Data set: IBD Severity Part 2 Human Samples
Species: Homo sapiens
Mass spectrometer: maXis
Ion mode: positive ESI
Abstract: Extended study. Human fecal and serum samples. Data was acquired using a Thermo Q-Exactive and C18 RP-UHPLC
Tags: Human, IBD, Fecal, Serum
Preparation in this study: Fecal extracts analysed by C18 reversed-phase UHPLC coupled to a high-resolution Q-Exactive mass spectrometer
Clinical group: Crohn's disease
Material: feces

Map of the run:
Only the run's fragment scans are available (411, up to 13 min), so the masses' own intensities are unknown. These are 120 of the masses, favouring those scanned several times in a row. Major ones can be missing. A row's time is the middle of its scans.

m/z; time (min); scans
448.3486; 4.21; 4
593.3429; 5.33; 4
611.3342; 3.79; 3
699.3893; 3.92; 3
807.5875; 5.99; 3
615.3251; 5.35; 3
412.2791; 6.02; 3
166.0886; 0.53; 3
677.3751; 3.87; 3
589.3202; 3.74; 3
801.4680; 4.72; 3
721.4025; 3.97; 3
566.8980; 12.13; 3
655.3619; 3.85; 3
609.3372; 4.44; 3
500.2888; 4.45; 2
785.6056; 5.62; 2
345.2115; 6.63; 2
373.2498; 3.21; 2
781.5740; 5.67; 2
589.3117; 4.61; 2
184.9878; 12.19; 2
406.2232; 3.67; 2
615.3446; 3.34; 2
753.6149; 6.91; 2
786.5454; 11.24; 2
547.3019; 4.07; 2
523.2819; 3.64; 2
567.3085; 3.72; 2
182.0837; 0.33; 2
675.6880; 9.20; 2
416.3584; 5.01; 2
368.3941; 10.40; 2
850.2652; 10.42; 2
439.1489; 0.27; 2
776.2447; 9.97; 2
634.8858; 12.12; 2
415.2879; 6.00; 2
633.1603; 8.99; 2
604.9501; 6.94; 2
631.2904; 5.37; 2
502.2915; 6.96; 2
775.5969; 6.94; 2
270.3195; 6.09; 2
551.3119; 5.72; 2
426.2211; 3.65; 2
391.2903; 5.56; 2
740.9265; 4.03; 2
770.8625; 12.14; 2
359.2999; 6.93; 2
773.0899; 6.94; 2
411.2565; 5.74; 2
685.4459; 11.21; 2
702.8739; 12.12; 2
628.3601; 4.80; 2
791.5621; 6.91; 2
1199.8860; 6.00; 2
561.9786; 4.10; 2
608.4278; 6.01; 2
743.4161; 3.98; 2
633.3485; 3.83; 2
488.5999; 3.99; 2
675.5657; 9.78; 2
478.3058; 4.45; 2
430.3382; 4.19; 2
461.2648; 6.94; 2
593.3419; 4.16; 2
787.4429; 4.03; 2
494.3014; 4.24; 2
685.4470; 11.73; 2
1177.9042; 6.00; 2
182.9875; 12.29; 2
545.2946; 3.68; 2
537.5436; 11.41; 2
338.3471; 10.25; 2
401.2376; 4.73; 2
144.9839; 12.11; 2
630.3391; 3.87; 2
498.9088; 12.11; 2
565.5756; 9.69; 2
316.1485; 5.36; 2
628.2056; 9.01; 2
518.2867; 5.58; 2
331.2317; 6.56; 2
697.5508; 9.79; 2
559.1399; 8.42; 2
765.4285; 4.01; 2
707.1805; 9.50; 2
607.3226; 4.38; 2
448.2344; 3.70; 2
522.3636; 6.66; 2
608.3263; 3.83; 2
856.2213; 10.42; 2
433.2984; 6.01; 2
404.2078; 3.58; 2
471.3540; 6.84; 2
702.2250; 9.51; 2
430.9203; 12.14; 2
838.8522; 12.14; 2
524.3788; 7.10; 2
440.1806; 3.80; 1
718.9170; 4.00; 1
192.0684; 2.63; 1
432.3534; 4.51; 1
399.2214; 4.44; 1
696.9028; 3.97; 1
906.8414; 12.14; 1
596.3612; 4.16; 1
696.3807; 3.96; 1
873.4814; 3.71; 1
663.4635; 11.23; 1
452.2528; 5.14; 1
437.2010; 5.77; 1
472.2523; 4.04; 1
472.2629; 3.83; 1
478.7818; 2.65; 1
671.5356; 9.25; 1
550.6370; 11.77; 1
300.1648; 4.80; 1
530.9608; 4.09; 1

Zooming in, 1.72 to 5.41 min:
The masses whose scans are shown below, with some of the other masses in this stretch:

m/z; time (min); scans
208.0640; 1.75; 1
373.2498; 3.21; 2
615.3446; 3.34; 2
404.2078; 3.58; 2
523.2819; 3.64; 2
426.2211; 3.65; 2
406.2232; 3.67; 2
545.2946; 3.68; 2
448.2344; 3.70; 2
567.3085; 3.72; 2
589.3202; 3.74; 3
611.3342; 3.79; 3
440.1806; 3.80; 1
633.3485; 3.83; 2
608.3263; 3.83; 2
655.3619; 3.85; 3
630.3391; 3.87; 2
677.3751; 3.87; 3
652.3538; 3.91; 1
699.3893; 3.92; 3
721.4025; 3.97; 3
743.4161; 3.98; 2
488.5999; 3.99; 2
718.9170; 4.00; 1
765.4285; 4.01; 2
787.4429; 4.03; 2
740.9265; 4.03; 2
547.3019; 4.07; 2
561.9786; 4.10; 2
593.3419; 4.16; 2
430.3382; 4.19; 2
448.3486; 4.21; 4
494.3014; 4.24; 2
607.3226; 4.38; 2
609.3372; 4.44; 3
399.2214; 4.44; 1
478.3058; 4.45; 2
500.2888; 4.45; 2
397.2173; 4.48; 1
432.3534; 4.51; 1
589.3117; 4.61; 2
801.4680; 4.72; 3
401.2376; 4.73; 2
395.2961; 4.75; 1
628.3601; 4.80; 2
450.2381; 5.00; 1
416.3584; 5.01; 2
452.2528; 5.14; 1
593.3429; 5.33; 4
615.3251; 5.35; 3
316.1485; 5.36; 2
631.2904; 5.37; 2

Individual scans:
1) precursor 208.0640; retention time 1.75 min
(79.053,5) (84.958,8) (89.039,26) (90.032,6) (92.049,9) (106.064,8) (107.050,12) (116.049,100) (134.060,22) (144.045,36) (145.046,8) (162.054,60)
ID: Ion formula C7H14NO4S+; adduct and structure open.

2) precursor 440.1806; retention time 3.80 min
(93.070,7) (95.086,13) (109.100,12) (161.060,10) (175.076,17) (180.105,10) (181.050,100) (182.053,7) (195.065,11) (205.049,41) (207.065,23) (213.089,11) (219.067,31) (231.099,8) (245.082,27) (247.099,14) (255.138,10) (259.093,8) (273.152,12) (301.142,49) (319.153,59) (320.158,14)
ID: Ion formula probably C21H30NO7S+.
Peak assignments:
273.152 C14H25O3S+
259.093 C15H15O4+
247.099 C11H19O4S+
231.099 C14H15O3+
219.067 C9H15O4S+
213.089 C14H13O2+
205.049 C11H9O4+
181.050 C9H9O4+
180.105 C7H18NO2S+
161.060 C10H9O2+
109.100 C8H13+
95.086 C7H11+
93.070 C7H9+

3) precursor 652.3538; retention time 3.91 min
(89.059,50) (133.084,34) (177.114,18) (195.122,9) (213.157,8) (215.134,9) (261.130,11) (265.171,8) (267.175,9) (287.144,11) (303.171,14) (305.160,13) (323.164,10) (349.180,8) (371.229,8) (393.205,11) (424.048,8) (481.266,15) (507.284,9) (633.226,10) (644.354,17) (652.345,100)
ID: Ion formula probably C30H54NO14+. This spectrum alone may not be enough to confirm it.
Peak assignments:
652.345 C30H54NO14+ precursor
481.266 C22H41O11+
393.205 C18H33O9+
323.164 C21H23O3+
303.171 C22H23O+
267.175 C19H23O+
261.130 C12H21O6+
195.122 C8H19O5+
133.084 C6H13O3+
89.059 C4H9O2+

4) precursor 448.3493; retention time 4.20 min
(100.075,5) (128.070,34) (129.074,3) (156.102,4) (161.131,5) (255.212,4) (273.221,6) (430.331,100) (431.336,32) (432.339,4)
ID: Ion formula probably C27H46NO4+. This scan alone may not settle the call.
Peak assignments:
430.331 C27H44NO3+
273.221 C19H29O+
161.131 C12H17+
128.070 C6H10NO2+
100.075 C5H10NO+

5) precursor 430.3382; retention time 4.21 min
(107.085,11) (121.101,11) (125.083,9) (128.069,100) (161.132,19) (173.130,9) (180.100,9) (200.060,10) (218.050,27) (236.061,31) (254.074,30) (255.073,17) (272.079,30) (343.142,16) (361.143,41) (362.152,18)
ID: Ion formula C27H44NO3+; adduct and structure open. This scan alone may not settle the call.

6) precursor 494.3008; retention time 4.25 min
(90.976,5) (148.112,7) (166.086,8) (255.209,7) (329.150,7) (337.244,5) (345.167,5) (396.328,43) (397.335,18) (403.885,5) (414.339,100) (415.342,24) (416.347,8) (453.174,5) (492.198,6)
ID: Ion C27H44NO5S+, likely [M+H]+ of C27H43NO5S; structure open.
Peak assignments:
414.339 C27H44NO2+
396.328 C27H42NO+
345.167 C20H25O5+
255.209 C19H27+
166.086 C9H12NO2+
148.112 C10H14N+

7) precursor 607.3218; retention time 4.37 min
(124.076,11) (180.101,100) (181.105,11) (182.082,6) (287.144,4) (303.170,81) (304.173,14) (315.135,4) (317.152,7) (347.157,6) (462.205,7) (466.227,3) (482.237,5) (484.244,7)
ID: Ion C33H43N4O7+, likely [M+H]+ of C33H42N4O7; structure open.
Peak assignments:
482.237 C30H32N3O3+
462.205 C31H28NO3+
180.101 C10H14NO2+
124.076 C7H10NO+

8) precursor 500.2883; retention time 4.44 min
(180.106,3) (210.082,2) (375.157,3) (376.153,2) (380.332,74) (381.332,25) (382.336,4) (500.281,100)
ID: Ion formula probably C27H43NNaO4S+.

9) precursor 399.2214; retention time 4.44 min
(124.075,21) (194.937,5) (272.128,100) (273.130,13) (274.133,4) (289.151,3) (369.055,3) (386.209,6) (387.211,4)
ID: Ion formula probably C23H29N2O4+. The selected precursor is its M+2 isotope peak.

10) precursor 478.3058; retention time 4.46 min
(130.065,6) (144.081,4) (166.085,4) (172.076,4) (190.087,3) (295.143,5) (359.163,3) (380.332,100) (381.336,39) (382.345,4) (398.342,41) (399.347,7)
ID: Ion formula probably C27H44NO4S+. Likely class: Steroids and steroid derivatives.
Peak assignments:
398.342 C27H44NO+
380.332 C27H42N+
172.076 C11H10NO+
166.085 C9H12NO2+
144.081 C10H10N+
130.065 C9H8N+

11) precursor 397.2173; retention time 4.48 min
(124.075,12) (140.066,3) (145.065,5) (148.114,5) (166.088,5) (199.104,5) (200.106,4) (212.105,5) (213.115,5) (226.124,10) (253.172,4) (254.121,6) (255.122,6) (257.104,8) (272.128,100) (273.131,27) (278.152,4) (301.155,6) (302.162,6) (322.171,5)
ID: Ion formula probably C23H29N2O4+.
Peak assignments:
278.152 C19H20NO+
272.128 C16H18NO3+
212.105 C14H14NO+
200.106 C13H14NO+
199.104 C9H15N2O3+
145.065 C10H9O+
124.075 C7H10NO+

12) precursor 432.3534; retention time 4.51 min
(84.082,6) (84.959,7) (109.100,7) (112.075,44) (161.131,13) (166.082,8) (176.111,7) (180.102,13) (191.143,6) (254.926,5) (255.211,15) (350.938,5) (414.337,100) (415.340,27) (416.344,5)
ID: [M+H]+ of C27H45NO3; a weak lead is CC1CNC2C(C)C3C(CC4C5CCC6CC(O)CCC6(C)C5CCC43C)OC2(O)C1 or something close to it. Likely class: Steroids and steroid derivatives.
Candidates for C27H45NO3 [M+H]+, with the chance of each:
CC1CNC2C(C)C3C(CC4C5CCC6CC(O)CCC6(C)C5CCC43C)OC2(O)C1 (35%)
CC1CNC2(CC1O)OC1CC3C4CCC5CC(O)CCC5(C)C4CCC3(C)C1C2C (6%)
Peimine, CC1CCC2N(C1)CC1C3CC4C(CC(O)C5CC(O)CCC54C)C3CCC1C2(C)O (3%)
none of these (56%)
Peak assignments:
414.337 C27H44NO2+
255.211 C19H27+
191.143 C13H19O+
180.102 C10H14NO2+
161.131 C12H17+
112.075 C6H10NO+
109.100 C8H13+
84.082 C5H10N+

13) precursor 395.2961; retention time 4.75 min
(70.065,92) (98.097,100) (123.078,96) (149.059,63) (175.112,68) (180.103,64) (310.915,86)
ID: Ion formula probably C22H39N2O4+. This scan alone may not settle the call.
Peak assignments:
180.103 C10H14NO2+
175.112 C12H15O+
149.059 C9H9O2+
123.078 C8H11O+
98.097 C6H12N+
70.065 C4H8N+

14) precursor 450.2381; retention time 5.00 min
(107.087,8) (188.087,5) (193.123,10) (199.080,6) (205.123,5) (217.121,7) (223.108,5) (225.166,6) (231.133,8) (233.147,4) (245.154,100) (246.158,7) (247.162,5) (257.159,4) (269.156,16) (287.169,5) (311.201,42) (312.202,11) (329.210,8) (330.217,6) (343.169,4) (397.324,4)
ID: Ion formula probably C24H36NO5S+.
Peak assignments:
343.169 C21H27O2S+
269.156 C15H25O2S+
257.159 C14H25O2S+
225.166 C14H25S+
223.108 C16H15O+
217.121 C14H17O2+
199.080 C10H15O2S+

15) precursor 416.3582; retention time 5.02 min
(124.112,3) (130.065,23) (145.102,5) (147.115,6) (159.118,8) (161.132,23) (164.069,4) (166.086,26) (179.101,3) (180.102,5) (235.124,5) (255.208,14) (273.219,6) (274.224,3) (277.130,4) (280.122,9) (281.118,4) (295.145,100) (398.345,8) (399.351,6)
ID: Ion formula C27H46NO2+; adduct and structure open. This scan alone may not settle the call.

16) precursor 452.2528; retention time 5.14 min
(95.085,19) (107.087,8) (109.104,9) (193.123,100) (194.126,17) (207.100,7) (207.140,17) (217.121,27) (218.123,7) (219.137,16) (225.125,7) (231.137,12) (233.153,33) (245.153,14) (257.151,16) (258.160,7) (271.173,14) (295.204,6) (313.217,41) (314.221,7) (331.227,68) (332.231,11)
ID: Ion formula probably C24H38NO5S+.
Peak assignments:
271.173 C15H27O2S+
257.151 C17H21O2+
231.137 C15H19O2+
225.125 C16H17O+
219.137 C14H19O2+
217.121 C14H17O2+
207.140 C10H23O2S+
207.100 C12H15O3+
95.085 C7H11+

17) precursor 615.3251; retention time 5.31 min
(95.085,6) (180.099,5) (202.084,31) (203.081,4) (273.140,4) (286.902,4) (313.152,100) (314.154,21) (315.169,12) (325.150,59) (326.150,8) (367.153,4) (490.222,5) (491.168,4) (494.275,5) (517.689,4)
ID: [M+Na]+ of C33H44N4O6, probably Urobilinogen, CCC1=C(C)C(Cc2[nH]c(Cc3[nH]c(CC4NC(=O)C(C)=C4CC)c(C)c3CCC(=O)O)c(CCC(=O)O)c2C)NC1=O. Likely class: Tetrapyrroles and derivatives.
Candidates for C33H44N4O6 [M+Na]+, with the chance of each:
Urobilinogen, CCC1=C(C)C(Cc2[nH]c(Cc3[nH]c(CC4NC(=O)C(C)=C4CC)c(C)c3CCC(=O)O)c(CCC(=O)O)c2C)NC1=O (70%)
CCC1=C(C)C(Cc2[nH]c(Cc3[nH]c(CC4NC(=O)C(CC)=C4C)c(C)c3CCC(=O)O)c(CCC(=O)O)c2C)NC1=O (8%)
none of these (22%)
Peak assignments:
95.085 C7H11+

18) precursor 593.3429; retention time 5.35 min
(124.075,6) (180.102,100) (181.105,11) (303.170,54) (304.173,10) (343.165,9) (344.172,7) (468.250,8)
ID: Comes out with scan 17, and the two masses fit one molecule, C33H44N4O6, as [M+Na]+ there and [M+H]+ here. So this ion is probably C33H45N4O6+.
Candidates for C33H44N4O6 [M+H]+, with the chance of each:
Urobilinogen, CCC1=C(C)C(Cc2[nH]c(Cc3[nH]c(CC4NC(=O)C(C)=C4CC)c(C)c3CCC(=O)O)c(CCC(=O)O)c2C)NC1=O (37%)
CCC1=C(C)C(Cc2[nH]c(Cc3[nH]c(CC4NC(=O)C(CC)=C4C)c(C)c3CCC(=O)O)c(CCC(=O)O)c2C)NC1=O (3%)
none of these (60%)
Peak assignments:
344.172 C22H22N3O+
180.102 C10H14NO2+
124.075 C7H10NO+

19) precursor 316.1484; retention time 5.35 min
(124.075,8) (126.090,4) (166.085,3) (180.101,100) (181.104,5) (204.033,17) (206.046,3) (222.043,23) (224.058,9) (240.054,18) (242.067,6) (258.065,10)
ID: Probably not a sample metabolite as such: calcium adduct ion, CaC13H26NO5+.

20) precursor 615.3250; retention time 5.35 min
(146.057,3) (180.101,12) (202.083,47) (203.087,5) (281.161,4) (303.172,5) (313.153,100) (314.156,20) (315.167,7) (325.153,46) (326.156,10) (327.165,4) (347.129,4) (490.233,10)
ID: [M+Na]+ of C33H44N4O6; best candidate, uncertain: Urobilinogen, CCC1=C(C)C(Cc2[nH]c(Cc3[nH]c(CC4NC(=O)C(C)=C4CC)c(C)c3CCC(=O)O)c(CCC(=O)O)c2C)NC1=O. Likely class: Tetrapyrroles and derivatives. This scan alone may not settle the call.
Candidates for C33H44N4O6 [M+Na]+, with the chance of each:
Urobilinogen, CCC1=C(C)C(Cc2[nH]c(Cc3[nH]c(CC4NC(=O)C(C)=C4CC)c(C)c3CCC(=O)O)c(CCC(=O)O)c2C)NC1=O (69%)
CCC1=C(C)C(Cc2[nH]c(Cc3[nH]c(CC4NC(=O)C(CC)=C4C)c(C)c3CCC(=O)O)c(CCC(=O)O)c2C)NC1=O (7%)
none of these (24%)
Peak assignments:
180.101 C10H14NO2+

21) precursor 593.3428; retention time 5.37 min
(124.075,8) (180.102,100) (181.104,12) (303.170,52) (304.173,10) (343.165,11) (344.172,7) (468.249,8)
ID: Elutes with scan 17, and the two masses fit one molecule, C33H44N4O6, as [M+Na]+ there and [M+H]+ here. That would make the ion C33H45N4O6+.
Candidates for C33H44N4O6 [M+H]+, with the chance of each:
Urobilinogen, CCC1=C(C)C(Cc2[nH]c(Cc3[nH]c(CC4NC(=O)C(C)=C4CC)c(C)c3CCC(=O)O)c(CCC(=O)O)c2C)NC1=O (37%)
CCC1=C(C)C(Cc2[nH]c(Cc3[nH]c(CC4NC(=O)C(CC)=C4C)c(C)c3CCC(=O)O)c(CCC(=O)O)c2C)NC1=O (3%)
none of these (60%)
Peak assignments:
344.172 C22H22N3O+
180.102 C10H14NO2+
124.075 C7H10NO+

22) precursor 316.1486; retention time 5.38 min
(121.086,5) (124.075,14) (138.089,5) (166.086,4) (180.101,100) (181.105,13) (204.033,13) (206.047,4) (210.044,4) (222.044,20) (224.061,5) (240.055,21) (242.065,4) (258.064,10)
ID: Probably not a sample metabolite as such: calcium adduct ion, CaC13H26NO5+.

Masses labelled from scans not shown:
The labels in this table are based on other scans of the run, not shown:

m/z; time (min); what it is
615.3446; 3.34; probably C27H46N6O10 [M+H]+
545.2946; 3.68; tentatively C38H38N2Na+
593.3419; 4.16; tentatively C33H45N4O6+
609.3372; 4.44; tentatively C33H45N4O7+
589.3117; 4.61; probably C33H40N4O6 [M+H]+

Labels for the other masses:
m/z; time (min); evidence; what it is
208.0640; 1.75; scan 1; probably C7H14NO4S+
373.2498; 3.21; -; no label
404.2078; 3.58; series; probably a PEG-type polymer or detergent, in a series 44.026 Da apart in neutral mass
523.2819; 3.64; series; probably a PEG-type polymer or detergent, in a series 44.026 Da apart in neutral mass
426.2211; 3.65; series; probably a PEG-type polymer or detergent, in a series 44.026 Da apart in neutral mass
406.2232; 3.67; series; probably a PEG-type polymer or detergent, in a series 44.026 Da apart in neutral mass
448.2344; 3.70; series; probably a PEG-type polymer or detergent, in a series 44.026 Da apart in neutral mass
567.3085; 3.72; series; probably a PEG-type polymer or detergent, in a series 44.026 Da apart in neutral mass
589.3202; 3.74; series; probably a PEG-type polymer or detergent, in a series 44.026 Da apart in neutral mass
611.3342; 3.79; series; probably a PEG-type polymer or detergent, in a series 44.026 Da apart in neutral mass
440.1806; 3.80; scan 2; tentatively C21H30NO7S+
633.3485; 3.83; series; probably a PEG-type polymer or detergent, in a series 44.026 Da apart in neutral mass
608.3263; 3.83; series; probably a PEG-type polymer or detergent, in a series 44.026 Da apart in neutral mass
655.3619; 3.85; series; probably a PEG-type polymer or detergent, in a series 44.026 Da apart in neutral mass
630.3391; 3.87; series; probably a PEG-type polymer or detergent, in a series 44.026 Da apart in neutral mass
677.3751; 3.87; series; probably a PEG-type polymer or detergent, in a series 44.026 Da apart in neutral mass
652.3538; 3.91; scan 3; tentatively C30H54NO14+, in a PEG-type series, so probably a contaminant
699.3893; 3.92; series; probably a PEG-type polymer or detergent, in a series 44.026 Da apart in neutral mass
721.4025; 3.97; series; probably a PEG-type polymer or detergent, in a series 44.026 Da apart in neutral mass
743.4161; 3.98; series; probably a PEG-type polymer or detergent, in a series 44.026 Da apart in neutral mass
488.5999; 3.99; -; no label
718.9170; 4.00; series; probably a PEG-type polymer or detergent, in a series 44.026 Da apart in neutral mass
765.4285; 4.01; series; probably a PEG-type polymer or detergent, in a series 44.026 Da apart in neutral mass
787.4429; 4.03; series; probably a PEG-type polymer or detergent, in a series 44.026 Da apart in neutral mass
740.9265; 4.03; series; probably a PEG-type polymer or detergent, in a series 44.026 Da apart in neutral mass
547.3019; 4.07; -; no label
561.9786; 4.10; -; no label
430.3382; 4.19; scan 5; probably C27H44NO3+
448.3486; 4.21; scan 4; tentatively C27H46NO4+
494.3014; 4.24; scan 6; probably C27H43NO5S [M+H]+
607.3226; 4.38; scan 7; probably C33H42N4O7 [M+H]+
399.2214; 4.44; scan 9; perhaps an isotope peak of C23H29N2O4+
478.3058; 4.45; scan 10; tentatively C27H44NO4S+
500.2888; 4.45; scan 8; tentatively C27H43NNaO4S+
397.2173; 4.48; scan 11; tentatively C23H29N2O4+
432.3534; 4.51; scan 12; tentatively CC1CNC2C(C)C3C(CC4C5CCC6CC(O)CCC6(C)C5CCC43C)OC2(O)C1 or an isomer, C27H45NO3 [M+H]+
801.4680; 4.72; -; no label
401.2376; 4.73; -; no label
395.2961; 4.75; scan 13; tentatively C22H39N2O4+
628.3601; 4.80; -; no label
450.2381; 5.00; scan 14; tentatively C24H36NO5S+
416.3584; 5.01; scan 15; probably C27H46NO2+
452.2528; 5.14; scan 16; tentatively C24H38NO5S+
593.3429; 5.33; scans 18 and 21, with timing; probably [M+H]+ of the molecule that gives 615.3251 (likely Urobilinogen)
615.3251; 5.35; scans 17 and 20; likely Urobilinogen, C33H44N4O6 [M+Na]+
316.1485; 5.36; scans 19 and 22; probably a calcium adduct ion
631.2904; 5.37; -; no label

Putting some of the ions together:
- At 5.35 min, 2 masses probably come from one molecule, likely Urobilinogen (C33H44N4O6): 615.3251 [M+Na]+ and 593.3429 [M+H]+.